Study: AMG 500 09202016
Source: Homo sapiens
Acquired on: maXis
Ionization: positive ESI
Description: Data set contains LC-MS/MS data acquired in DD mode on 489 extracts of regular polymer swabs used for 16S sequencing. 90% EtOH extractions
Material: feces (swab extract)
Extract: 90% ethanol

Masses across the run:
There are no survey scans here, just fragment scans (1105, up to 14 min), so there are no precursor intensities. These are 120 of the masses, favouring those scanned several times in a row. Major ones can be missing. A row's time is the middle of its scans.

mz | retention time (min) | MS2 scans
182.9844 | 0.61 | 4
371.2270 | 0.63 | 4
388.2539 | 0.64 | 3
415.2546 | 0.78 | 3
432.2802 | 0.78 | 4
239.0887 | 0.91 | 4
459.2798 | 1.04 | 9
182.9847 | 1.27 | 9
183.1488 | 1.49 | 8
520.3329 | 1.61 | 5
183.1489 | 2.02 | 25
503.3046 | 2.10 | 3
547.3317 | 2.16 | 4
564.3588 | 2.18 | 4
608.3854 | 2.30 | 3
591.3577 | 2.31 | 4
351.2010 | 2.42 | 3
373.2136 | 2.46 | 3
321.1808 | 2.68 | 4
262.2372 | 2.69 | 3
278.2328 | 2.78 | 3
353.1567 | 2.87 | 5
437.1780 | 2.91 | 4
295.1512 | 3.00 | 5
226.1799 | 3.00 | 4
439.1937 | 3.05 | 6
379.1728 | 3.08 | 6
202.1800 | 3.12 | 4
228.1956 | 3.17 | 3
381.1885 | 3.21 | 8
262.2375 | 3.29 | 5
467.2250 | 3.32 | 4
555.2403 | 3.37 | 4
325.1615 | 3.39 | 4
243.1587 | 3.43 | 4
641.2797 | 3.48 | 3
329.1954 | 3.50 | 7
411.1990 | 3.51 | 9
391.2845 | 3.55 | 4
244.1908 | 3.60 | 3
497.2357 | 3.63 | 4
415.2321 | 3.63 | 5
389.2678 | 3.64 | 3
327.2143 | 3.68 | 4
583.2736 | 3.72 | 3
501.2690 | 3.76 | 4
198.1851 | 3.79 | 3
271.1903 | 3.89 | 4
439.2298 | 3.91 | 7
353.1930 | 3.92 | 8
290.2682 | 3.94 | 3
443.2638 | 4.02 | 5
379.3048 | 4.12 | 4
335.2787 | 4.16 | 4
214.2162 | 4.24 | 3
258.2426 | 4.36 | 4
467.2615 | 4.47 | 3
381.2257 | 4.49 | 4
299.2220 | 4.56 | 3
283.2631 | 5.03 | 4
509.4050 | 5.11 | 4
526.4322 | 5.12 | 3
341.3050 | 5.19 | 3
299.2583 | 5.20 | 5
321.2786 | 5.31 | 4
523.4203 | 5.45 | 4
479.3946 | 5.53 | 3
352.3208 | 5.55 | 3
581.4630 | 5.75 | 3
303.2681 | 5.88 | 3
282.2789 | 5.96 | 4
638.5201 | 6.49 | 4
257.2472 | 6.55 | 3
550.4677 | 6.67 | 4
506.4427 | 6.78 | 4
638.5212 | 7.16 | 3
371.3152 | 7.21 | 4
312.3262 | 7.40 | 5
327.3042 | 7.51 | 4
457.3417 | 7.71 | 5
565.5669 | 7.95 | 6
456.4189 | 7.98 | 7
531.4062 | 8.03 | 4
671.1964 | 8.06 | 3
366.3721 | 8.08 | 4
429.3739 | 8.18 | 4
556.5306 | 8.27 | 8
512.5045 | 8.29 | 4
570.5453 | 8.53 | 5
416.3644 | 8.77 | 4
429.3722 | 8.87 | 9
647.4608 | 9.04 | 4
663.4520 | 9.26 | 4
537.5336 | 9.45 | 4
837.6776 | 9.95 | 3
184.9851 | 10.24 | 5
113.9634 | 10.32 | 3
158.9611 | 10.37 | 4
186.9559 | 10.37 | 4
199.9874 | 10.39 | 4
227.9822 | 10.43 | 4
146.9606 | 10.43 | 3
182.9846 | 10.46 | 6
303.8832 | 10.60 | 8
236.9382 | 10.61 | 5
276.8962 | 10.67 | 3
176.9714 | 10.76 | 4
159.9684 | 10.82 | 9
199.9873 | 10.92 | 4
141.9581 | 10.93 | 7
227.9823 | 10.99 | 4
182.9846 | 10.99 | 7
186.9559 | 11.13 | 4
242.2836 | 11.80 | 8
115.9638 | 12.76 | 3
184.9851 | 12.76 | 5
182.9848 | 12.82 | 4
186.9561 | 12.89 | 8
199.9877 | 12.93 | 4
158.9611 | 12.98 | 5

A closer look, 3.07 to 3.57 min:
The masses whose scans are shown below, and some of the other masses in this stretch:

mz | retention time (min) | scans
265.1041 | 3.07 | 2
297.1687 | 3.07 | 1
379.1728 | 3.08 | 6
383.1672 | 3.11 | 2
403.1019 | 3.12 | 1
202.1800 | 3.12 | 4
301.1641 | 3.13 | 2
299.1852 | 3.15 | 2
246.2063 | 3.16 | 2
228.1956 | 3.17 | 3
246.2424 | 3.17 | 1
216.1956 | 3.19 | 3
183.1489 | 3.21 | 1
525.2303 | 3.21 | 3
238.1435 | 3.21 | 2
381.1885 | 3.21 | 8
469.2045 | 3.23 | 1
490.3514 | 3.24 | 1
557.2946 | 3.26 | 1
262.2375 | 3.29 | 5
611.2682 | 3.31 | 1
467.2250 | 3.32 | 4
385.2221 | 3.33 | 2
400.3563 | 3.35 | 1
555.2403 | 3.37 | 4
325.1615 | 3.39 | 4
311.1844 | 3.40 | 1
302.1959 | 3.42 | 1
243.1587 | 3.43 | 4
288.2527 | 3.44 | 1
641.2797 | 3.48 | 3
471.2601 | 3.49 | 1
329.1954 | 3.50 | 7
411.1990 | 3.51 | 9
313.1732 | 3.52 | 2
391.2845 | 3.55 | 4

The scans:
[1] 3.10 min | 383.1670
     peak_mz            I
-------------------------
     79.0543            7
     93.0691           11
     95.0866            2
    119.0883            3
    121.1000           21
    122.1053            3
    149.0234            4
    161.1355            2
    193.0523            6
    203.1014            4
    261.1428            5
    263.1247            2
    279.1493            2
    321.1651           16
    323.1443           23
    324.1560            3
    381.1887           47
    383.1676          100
Ion C17H28NaO8+, likely [M+Na]+ of C17H28O8; structure open. Class: Carboxylic acids and derivatives.
Assigned peaks:
  79.0543 = C6H7+
  93.0691 = C7H9+
  121.1000 = C9H13+
  149.0234 = C8H5O3+
  263.1247 = C13H20NaO4+ loss of C4H8O4
  321.1651 = C16H26NaO5+ loss of CH2O3
  323.1443 = C15H24NaO6+ loss of C2H4O2
  383.1676 = precursor
Chance of each structure for C17H28O8 [M+Na]+:
  4,6,8-triacetyloxynonan-2-yl acetate, CC(=O)OC(C)CC(CC(CC(C)OC(C)=O)OC(C)=O)OC(C)=O 25%
  [5-acetyloxy-3,3-bis(2-acetyloxyethyl)pentyl] acetate, CC(=O)OCCC(CCOC(C)=O)(CCOC(C)=O)CCOC(C)=O 23%
  [(2R,3R,4R,5S)-3,4,5-triacetyloxynonan-2-yl] acetate, CCCCC(OC(C)=O)C(OC(C)=O)C(OC(C)=O)C(C)OC(C)=O 8%
  none of these 44%

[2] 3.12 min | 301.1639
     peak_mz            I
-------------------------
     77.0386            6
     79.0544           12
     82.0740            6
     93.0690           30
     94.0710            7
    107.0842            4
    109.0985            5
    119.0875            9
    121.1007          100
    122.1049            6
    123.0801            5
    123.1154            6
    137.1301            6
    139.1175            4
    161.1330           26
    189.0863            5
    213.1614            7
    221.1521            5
Ion C15H25O6+, likely [M+H]+ of C15H24O6; structure open.
Assigned peaks:
  77.0386 = C6H5+
  79.0544 = C6H7+
  93.0690 = C7H9+
  121.1007 = C9H13+ loss of C6H12O6
  123.0801 = C8H11O+ loss of C7H14O5
  161.1330 = C12H17+ loss of C3H8O6
  221.1521 = C14H21O2+ loss of CH4O4

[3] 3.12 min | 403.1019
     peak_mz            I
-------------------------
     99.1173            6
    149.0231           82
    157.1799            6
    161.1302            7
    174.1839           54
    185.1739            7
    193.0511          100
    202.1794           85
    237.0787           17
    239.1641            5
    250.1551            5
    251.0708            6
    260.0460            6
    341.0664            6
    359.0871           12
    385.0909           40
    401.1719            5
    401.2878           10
Ion C20H19O9+, likely [M+H]+ of C20H18O9; structure open.

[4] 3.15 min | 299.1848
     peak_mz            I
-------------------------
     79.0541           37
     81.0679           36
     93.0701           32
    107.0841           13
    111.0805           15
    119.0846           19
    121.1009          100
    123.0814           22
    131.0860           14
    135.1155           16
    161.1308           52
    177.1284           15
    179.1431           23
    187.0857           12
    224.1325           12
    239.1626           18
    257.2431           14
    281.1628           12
Best ion formula, uncertain: C16H27O5+. A better scan would help confirm this.
Assigned peaks:
  79.0541 = C6H7+
  93.0701 = C7H9+
  111.0805 = C7H11O+ loss of C9H16O4
  119.0846 = C9H11+ loss of C7H16O5
  121.1009 = C9H13+ loss of C7H14O5
  131.0860 = C10H11+
  179.1431 = C12H19O+ loss of C4H8O4
  239.1626 = C14H23O3+ loss of C2H4O2
Chance of each structure for C16H26O5 [M+H]+:
  CC(=O)OCCCC(=O)C1(C)CC(OC(C)=O)CC1(C)C 16%
  COC1OC(OC(C)=O)C23OCCC2C(C)CCC3C1C 8%
  CC(=O)OCCCC12OC1(C)CC(OC(C)=O)CC2(C)C 4%
  none of these 72%

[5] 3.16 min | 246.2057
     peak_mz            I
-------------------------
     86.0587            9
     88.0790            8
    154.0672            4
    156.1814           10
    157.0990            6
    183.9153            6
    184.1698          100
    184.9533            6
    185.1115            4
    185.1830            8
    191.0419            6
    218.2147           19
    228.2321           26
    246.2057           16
Ion C13H28NO3+, likely [M+H]+ of C13H27NO3; structure open. A better scan would help confirm this.
Assigned peaks:
  184.1698 = C11H22NO+ loss of C2H6O2
  246.2057 = precursor

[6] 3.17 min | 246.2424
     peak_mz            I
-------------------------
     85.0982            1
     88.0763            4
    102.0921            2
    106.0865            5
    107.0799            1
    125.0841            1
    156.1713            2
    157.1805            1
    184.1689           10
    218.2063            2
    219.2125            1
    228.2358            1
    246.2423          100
Ion formula C14H32NO2+; adduct and structure open. Class: Fatty Acyls.
Assigned peaks:
  184.1689 = C11H22NO+
  246.2423 = precursor

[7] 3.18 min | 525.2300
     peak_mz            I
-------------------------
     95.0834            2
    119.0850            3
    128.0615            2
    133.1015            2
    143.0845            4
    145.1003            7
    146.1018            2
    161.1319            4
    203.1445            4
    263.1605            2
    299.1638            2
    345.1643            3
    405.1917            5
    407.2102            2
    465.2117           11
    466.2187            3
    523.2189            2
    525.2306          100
Best ion formula, uncertain: C24H38NaO11+.
Assigned peaks:
  119.0850 = C9H11+
  128.0615 = C10H8+•
  133.1015 = C10H13+
  143.0845 = C11H11+
  145.1003 = C11H13+
  161.1319 = C12H17+
  263.1605 = C14H24NaO3+
  405.1917 = C22H29O7+
  525.2306 = precursor

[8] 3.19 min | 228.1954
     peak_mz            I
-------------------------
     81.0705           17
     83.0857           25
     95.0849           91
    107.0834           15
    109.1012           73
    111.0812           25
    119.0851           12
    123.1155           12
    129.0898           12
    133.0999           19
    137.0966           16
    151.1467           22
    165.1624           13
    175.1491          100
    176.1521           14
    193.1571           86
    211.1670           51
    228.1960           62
Ion formula C13H26NO2+; adduct and structure open. A better scan would help confirm this.
Assigned peaks:
  81.0705 = C6H9+ loss of C7H17NO2
  83.0857 = C6H11+ loss of C7H15NO2
  95.0849 = C7H11+ loss of C6H15NO2
  109.1012 = C8H13+ loss of C5H13NO2
  111.0812 = C7H11O+ loss of C6H15NO
  119.0851 = C9H11+
  129.0898 = C7H13O2+ loss of C6H13N
  193.1571 = C13H21O+ loss of H2O + NH3
  228.1960 = precursor

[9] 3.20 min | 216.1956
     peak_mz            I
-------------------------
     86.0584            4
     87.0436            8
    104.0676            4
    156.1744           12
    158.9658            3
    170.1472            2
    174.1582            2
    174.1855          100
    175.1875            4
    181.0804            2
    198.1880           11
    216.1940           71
Ion C12H26NO2+, likely [M+H]+ of C12H25NO2; structure open. A better scan would help confirm this.
Assigned peaks:
  87.0436 = C4H7O2+ loss of C8H19N
  156.1744 = C10H22N+ loss of C2H4O2
  174.1855 = C10H24NO+ loss of C2H2O
  216.1940 = precursor
Chance of each structure for C12H25NO2 [M+H]+:
  CC(=O)NCCCCCCCCCCO (in silico) 13%
  CCCCCCCCN(CCO)C(C)=O (in silico) 4%
  none of these 83%

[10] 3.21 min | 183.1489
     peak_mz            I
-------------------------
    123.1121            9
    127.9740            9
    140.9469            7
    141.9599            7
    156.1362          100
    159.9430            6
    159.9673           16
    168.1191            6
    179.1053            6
Ion formula C10H19N2O+; adduct and structure open. A better scan would help confirm this. Some main peaks are unassigned, so the spectrum may be mixed.

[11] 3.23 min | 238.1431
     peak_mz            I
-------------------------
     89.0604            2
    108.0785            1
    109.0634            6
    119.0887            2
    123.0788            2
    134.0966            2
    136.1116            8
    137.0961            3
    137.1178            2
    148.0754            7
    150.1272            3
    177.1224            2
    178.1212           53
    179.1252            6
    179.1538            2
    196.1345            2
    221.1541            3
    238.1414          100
Neutral losses: C2H4O2 to 178.1212. Candidate ion formulas, none certain: C13H20NO3+ 0.62. The first would be C13H19NO3 as [M+H]+. Under C13H20NO3+: assigned product ions: 178.1212 C11H16NO+, 150.1272 C10H16N+, 148.0754 C9H10NO+, 137.0961 C9H13O+, 136.1116 C9H14N+.

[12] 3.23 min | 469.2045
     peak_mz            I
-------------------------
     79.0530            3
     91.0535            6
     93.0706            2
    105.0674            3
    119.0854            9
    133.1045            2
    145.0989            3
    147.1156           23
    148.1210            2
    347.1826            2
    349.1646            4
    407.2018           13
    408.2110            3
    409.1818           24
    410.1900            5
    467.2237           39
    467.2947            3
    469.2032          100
Ion C21H34NaO10+, likely [M+Na]+ of C21H34O10; structure open. This ion alone may not settle the call.
Assigned peaks:
  91.0535 = C7H7+
  93.0706 = C7H9+
  119.0854 = C9H11+
  147.1156 = C11H15+
  349.1646 = C19H25O6+
  407.2018 = C20H32NaO7+ loss of CH2O3
  409.1818 = C19H30NaO8+ loss of C2H4O2
  410.1900 = C19H31NaO8+•
  469.2032 = precursor

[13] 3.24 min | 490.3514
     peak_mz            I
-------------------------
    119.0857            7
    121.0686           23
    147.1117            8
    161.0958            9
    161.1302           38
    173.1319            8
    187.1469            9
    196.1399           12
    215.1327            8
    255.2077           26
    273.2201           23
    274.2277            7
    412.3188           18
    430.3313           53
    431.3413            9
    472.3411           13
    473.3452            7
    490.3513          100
Best ion formula, uncertain: C29H48NO5+. Class: Steroids and steroid derivatives.
Assigned peaks:
  119.0857 = C9H11+
  161.0958 = C11H13O+
  173.1319 = C13H17+
  187.1469 = C14H19+
  273.2201 = C19H29O+
  274.2277 = C19H30O+•
  412.3188 = C27H42NO2+ loss of C2H6O3
  430.3313 = C27H44NO3+ loss of C2H4O2
  431.3413 = C27H45NO3+•
  472.3411 = C29H46NO4+ loss of H2O
  490.3513 = precursor
Chance of each structure for C29H47NO5 [M+H]+:
  CC(=O)OC1CC2C3CCC4C(=O)C(O)CCC4(C)C3CCC2(C)C1C(C)C1NCC(C)CC1O 8%
  CC(=O)OC1CC(CO)CNC12OC1CC3C4CCC5CC(O)CCC5(C)C4CCC3(C)C1C2C (in silico) 4%
  none of these 88%

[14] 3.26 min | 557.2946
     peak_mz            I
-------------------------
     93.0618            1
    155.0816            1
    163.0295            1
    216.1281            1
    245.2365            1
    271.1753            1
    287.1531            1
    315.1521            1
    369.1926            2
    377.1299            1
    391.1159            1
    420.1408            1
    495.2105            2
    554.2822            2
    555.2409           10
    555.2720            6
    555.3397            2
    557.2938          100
Not annotated.

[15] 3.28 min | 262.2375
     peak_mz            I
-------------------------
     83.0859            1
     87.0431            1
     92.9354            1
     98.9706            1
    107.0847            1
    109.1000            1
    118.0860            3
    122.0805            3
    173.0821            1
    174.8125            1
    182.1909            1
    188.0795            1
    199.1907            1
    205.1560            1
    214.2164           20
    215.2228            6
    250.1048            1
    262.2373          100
Ion C14H32NO3+, likely [M+H]+ of C14H31NO3; structure open.
Assigned peaks:
  87.0431 = C4H7O2+
  109.1000 = C8H13+
  118.0860 = C5H12NO2+ loss of C9H20O
  122.0805 = C4H12NO3+ loss of C10H20
  214.2164 = C13H28NO+ loss of CH4O2
  262.2373 = precursor
Chance of each structure for C14H31NO3 [M+H]+:
  N,N-bis(2-hydroxyethyl)decan-1-amine oxide, CCCCCCCCCC[N+]([O-])(CCO)CCO 35%
  none of these 65%

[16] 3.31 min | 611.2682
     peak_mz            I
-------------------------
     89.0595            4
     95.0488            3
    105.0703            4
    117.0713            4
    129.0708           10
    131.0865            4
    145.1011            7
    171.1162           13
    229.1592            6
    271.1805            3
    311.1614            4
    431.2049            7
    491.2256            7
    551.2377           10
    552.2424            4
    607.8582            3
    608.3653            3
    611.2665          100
Best ion formula, uncertain: C28H44NaO13+. A better scan would help confirm this.
Assigned peaks:
  89.0595 = C4H9O2+
  95.0488 = C6H7O+
  105.0703 = C8H9+
  145.1011 = C11H13+
  171.1162 = C13H15+
  229.1592 = C16H21O+
  311.1614 = C18H24NaO3+
  431.2049 = C22H32NaO7+ loss of C6H12O6
  611.2665 = precursor

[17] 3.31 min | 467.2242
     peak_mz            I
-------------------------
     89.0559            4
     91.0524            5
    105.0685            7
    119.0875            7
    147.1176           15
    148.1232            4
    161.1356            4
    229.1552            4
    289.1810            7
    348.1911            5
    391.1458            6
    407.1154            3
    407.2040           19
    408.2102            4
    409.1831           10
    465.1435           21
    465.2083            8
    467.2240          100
Best ion formula, uncertain: C22H36NaO9+. A better scan would help confirm this.

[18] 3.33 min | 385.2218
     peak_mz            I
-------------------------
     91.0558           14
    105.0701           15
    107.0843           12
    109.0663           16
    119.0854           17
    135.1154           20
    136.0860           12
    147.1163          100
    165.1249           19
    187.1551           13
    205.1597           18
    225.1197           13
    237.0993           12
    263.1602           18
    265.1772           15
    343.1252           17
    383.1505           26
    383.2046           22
Best ion formula, uncertain: C20H33O7+.

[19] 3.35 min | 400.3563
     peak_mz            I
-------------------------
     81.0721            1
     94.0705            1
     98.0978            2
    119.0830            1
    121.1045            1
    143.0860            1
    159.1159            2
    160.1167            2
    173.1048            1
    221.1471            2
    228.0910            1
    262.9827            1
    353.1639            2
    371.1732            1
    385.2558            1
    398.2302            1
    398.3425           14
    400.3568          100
Best ion formula, uncertain: C27H46NO+.

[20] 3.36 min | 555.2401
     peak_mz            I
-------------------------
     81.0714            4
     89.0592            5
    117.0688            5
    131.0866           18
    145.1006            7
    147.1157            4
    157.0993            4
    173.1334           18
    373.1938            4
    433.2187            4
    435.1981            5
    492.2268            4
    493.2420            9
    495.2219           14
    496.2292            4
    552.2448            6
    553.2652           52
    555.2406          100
Best ion formula, uncertain: C25H40NaO12+. A better scan would help confirm this.

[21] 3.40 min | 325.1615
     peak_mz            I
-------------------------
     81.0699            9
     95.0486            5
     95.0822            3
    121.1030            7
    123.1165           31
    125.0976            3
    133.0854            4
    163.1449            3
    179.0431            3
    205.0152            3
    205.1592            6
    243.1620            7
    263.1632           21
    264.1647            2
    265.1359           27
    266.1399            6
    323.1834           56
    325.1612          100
Best ion formula, uncertain: C15H26NaO6+. A better scan would help confirm this.

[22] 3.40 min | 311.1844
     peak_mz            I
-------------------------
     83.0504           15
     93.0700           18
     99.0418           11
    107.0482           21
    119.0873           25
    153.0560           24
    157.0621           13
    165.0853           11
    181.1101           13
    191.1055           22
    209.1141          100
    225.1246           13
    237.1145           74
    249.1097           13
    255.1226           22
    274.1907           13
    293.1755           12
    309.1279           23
Best ion formula, uncertain: C17H27O5+. A better scan would help confirm this. Some main peaks are unassigned, so the spectrum may be mixed.

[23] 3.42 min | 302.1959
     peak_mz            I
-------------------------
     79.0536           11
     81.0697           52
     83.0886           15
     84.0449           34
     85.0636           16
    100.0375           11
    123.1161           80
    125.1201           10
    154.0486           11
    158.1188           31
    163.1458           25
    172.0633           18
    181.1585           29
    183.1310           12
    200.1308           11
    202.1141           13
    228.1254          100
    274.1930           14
Best ion formula, uncertain: C15H28NO5+.

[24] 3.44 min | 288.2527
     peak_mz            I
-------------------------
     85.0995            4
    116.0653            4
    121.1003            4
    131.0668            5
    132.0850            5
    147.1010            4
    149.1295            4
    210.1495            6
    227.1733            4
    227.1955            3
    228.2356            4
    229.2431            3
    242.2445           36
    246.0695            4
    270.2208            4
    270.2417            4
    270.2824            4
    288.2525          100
Ion C16H34NO3+, likely [M+H]+ of C16H33NO3; structure open.

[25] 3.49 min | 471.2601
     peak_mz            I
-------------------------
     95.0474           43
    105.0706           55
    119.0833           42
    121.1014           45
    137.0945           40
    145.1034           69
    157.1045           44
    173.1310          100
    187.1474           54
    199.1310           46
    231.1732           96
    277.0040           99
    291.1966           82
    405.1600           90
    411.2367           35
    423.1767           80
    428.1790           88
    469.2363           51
Best ion formula, uncertain: C24H39O9+. A better scan would help confirm this. Some main peaks are unassigned, so the spectrum may be mixed.

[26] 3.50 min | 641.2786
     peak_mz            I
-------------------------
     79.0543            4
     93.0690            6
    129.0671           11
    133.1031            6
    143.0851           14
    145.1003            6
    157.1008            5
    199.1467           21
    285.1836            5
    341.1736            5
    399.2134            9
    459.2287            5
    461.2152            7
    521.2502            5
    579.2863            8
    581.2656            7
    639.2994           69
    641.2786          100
Neutral losses: C6H12O6 to 461.2152. By mass alone: 157.1008 C12H13+, 145.1003 C11H13+, 143.0851 C11H11+, 79.0543 C6H7+.

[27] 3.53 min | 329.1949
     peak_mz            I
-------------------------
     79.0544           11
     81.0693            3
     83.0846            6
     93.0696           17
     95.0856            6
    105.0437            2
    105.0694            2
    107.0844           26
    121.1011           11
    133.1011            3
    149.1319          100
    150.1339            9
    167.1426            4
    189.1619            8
Ion C17H29O6+, likely [M+H]+ of C17H28O6; structure open. Class: Carboxylic acids and derivatives.
Assigned peaks:
  79.0544 = C6H7+
  83.0846 = C6H11+
  93.0696 = C7H9+
  95.0856 = C7H11+
  107.0844 = C8H11+
  121.1011 = C9H13+
  149.1319 = C11H17+ loss of C6H12O6
  167.1426 = C11H19O+ loss of C6H10O5

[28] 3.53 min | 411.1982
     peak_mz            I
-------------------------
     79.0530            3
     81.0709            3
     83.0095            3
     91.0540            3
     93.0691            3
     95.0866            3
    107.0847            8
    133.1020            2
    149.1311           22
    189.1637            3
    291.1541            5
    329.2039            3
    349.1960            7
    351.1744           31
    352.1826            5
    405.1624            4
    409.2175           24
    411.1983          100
Ion formula C19H32NaO8+; adduct and structure open. A better scan would help confirm this.

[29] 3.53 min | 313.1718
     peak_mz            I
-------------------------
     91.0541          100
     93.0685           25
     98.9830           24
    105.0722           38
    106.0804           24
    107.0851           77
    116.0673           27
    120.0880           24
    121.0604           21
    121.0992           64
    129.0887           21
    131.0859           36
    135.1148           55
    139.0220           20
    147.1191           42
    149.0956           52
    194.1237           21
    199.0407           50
By mass alone: 131.0859 C10H11+, 107.0851 C8H11+, 91.0541 C7H7+. Possible markers: 91.0541 (benzyl or tropylium).

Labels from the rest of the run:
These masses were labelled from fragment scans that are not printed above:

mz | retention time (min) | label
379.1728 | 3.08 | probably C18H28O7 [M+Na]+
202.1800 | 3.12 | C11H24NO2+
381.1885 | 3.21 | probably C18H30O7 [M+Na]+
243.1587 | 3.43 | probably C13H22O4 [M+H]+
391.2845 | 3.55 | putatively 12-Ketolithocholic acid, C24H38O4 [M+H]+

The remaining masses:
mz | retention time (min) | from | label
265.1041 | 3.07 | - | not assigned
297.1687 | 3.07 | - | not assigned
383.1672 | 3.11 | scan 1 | probably C17H28O8 [M+Na]+
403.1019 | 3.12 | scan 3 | probably C20H18O9 [M+H]+
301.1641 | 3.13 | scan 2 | probably C15H24O6 [M+H]+
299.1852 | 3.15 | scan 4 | tentatively C16H27O5+
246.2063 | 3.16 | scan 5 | probably C13H27NO3 [M+H]+
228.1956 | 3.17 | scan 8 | probably C13H26NO2+
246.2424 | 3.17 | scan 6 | C14H32NO2+
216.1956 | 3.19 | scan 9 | probably C12H25NO2 [M+H]+
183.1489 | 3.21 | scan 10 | probably C10H19N2O+ (the spectrum may be mixed)
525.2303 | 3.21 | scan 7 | tentatively C24H38NaO11+
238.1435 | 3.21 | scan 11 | not assigned
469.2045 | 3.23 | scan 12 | probably C21H34O10 [M+Na]+
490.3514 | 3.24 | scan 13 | tentatively C29H48NO5+
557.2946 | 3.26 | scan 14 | not assigned
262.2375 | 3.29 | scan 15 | probably C14H31NO3 [M+H]+
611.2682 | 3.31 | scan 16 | tentatively C28H44NaO13+
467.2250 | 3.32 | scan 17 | tentatively C22H36NaO9+
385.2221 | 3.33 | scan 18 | tentatively C20H33O7+
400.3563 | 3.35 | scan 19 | tentatively C27H46NO+
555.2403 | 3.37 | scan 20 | tentatively C25H40NaO12+
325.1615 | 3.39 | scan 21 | tentatively C15H26NaO6+
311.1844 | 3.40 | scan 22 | tentatively C17H27O5+ (the spectrum may be mixed)
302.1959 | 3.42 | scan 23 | tentatively C15H28NO5+
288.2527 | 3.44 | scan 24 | probably C16H33NO3 [M+H]+
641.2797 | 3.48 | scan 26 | not assigned
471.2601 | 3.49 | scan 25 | tentatively C24H39O9+ (the spectrum may be mixed)
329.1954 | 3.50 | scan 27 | probably C17H28O6 [M+H]+
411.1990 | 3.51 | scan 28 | probably C19H32NaO8+
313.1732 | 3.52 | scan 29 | not assigned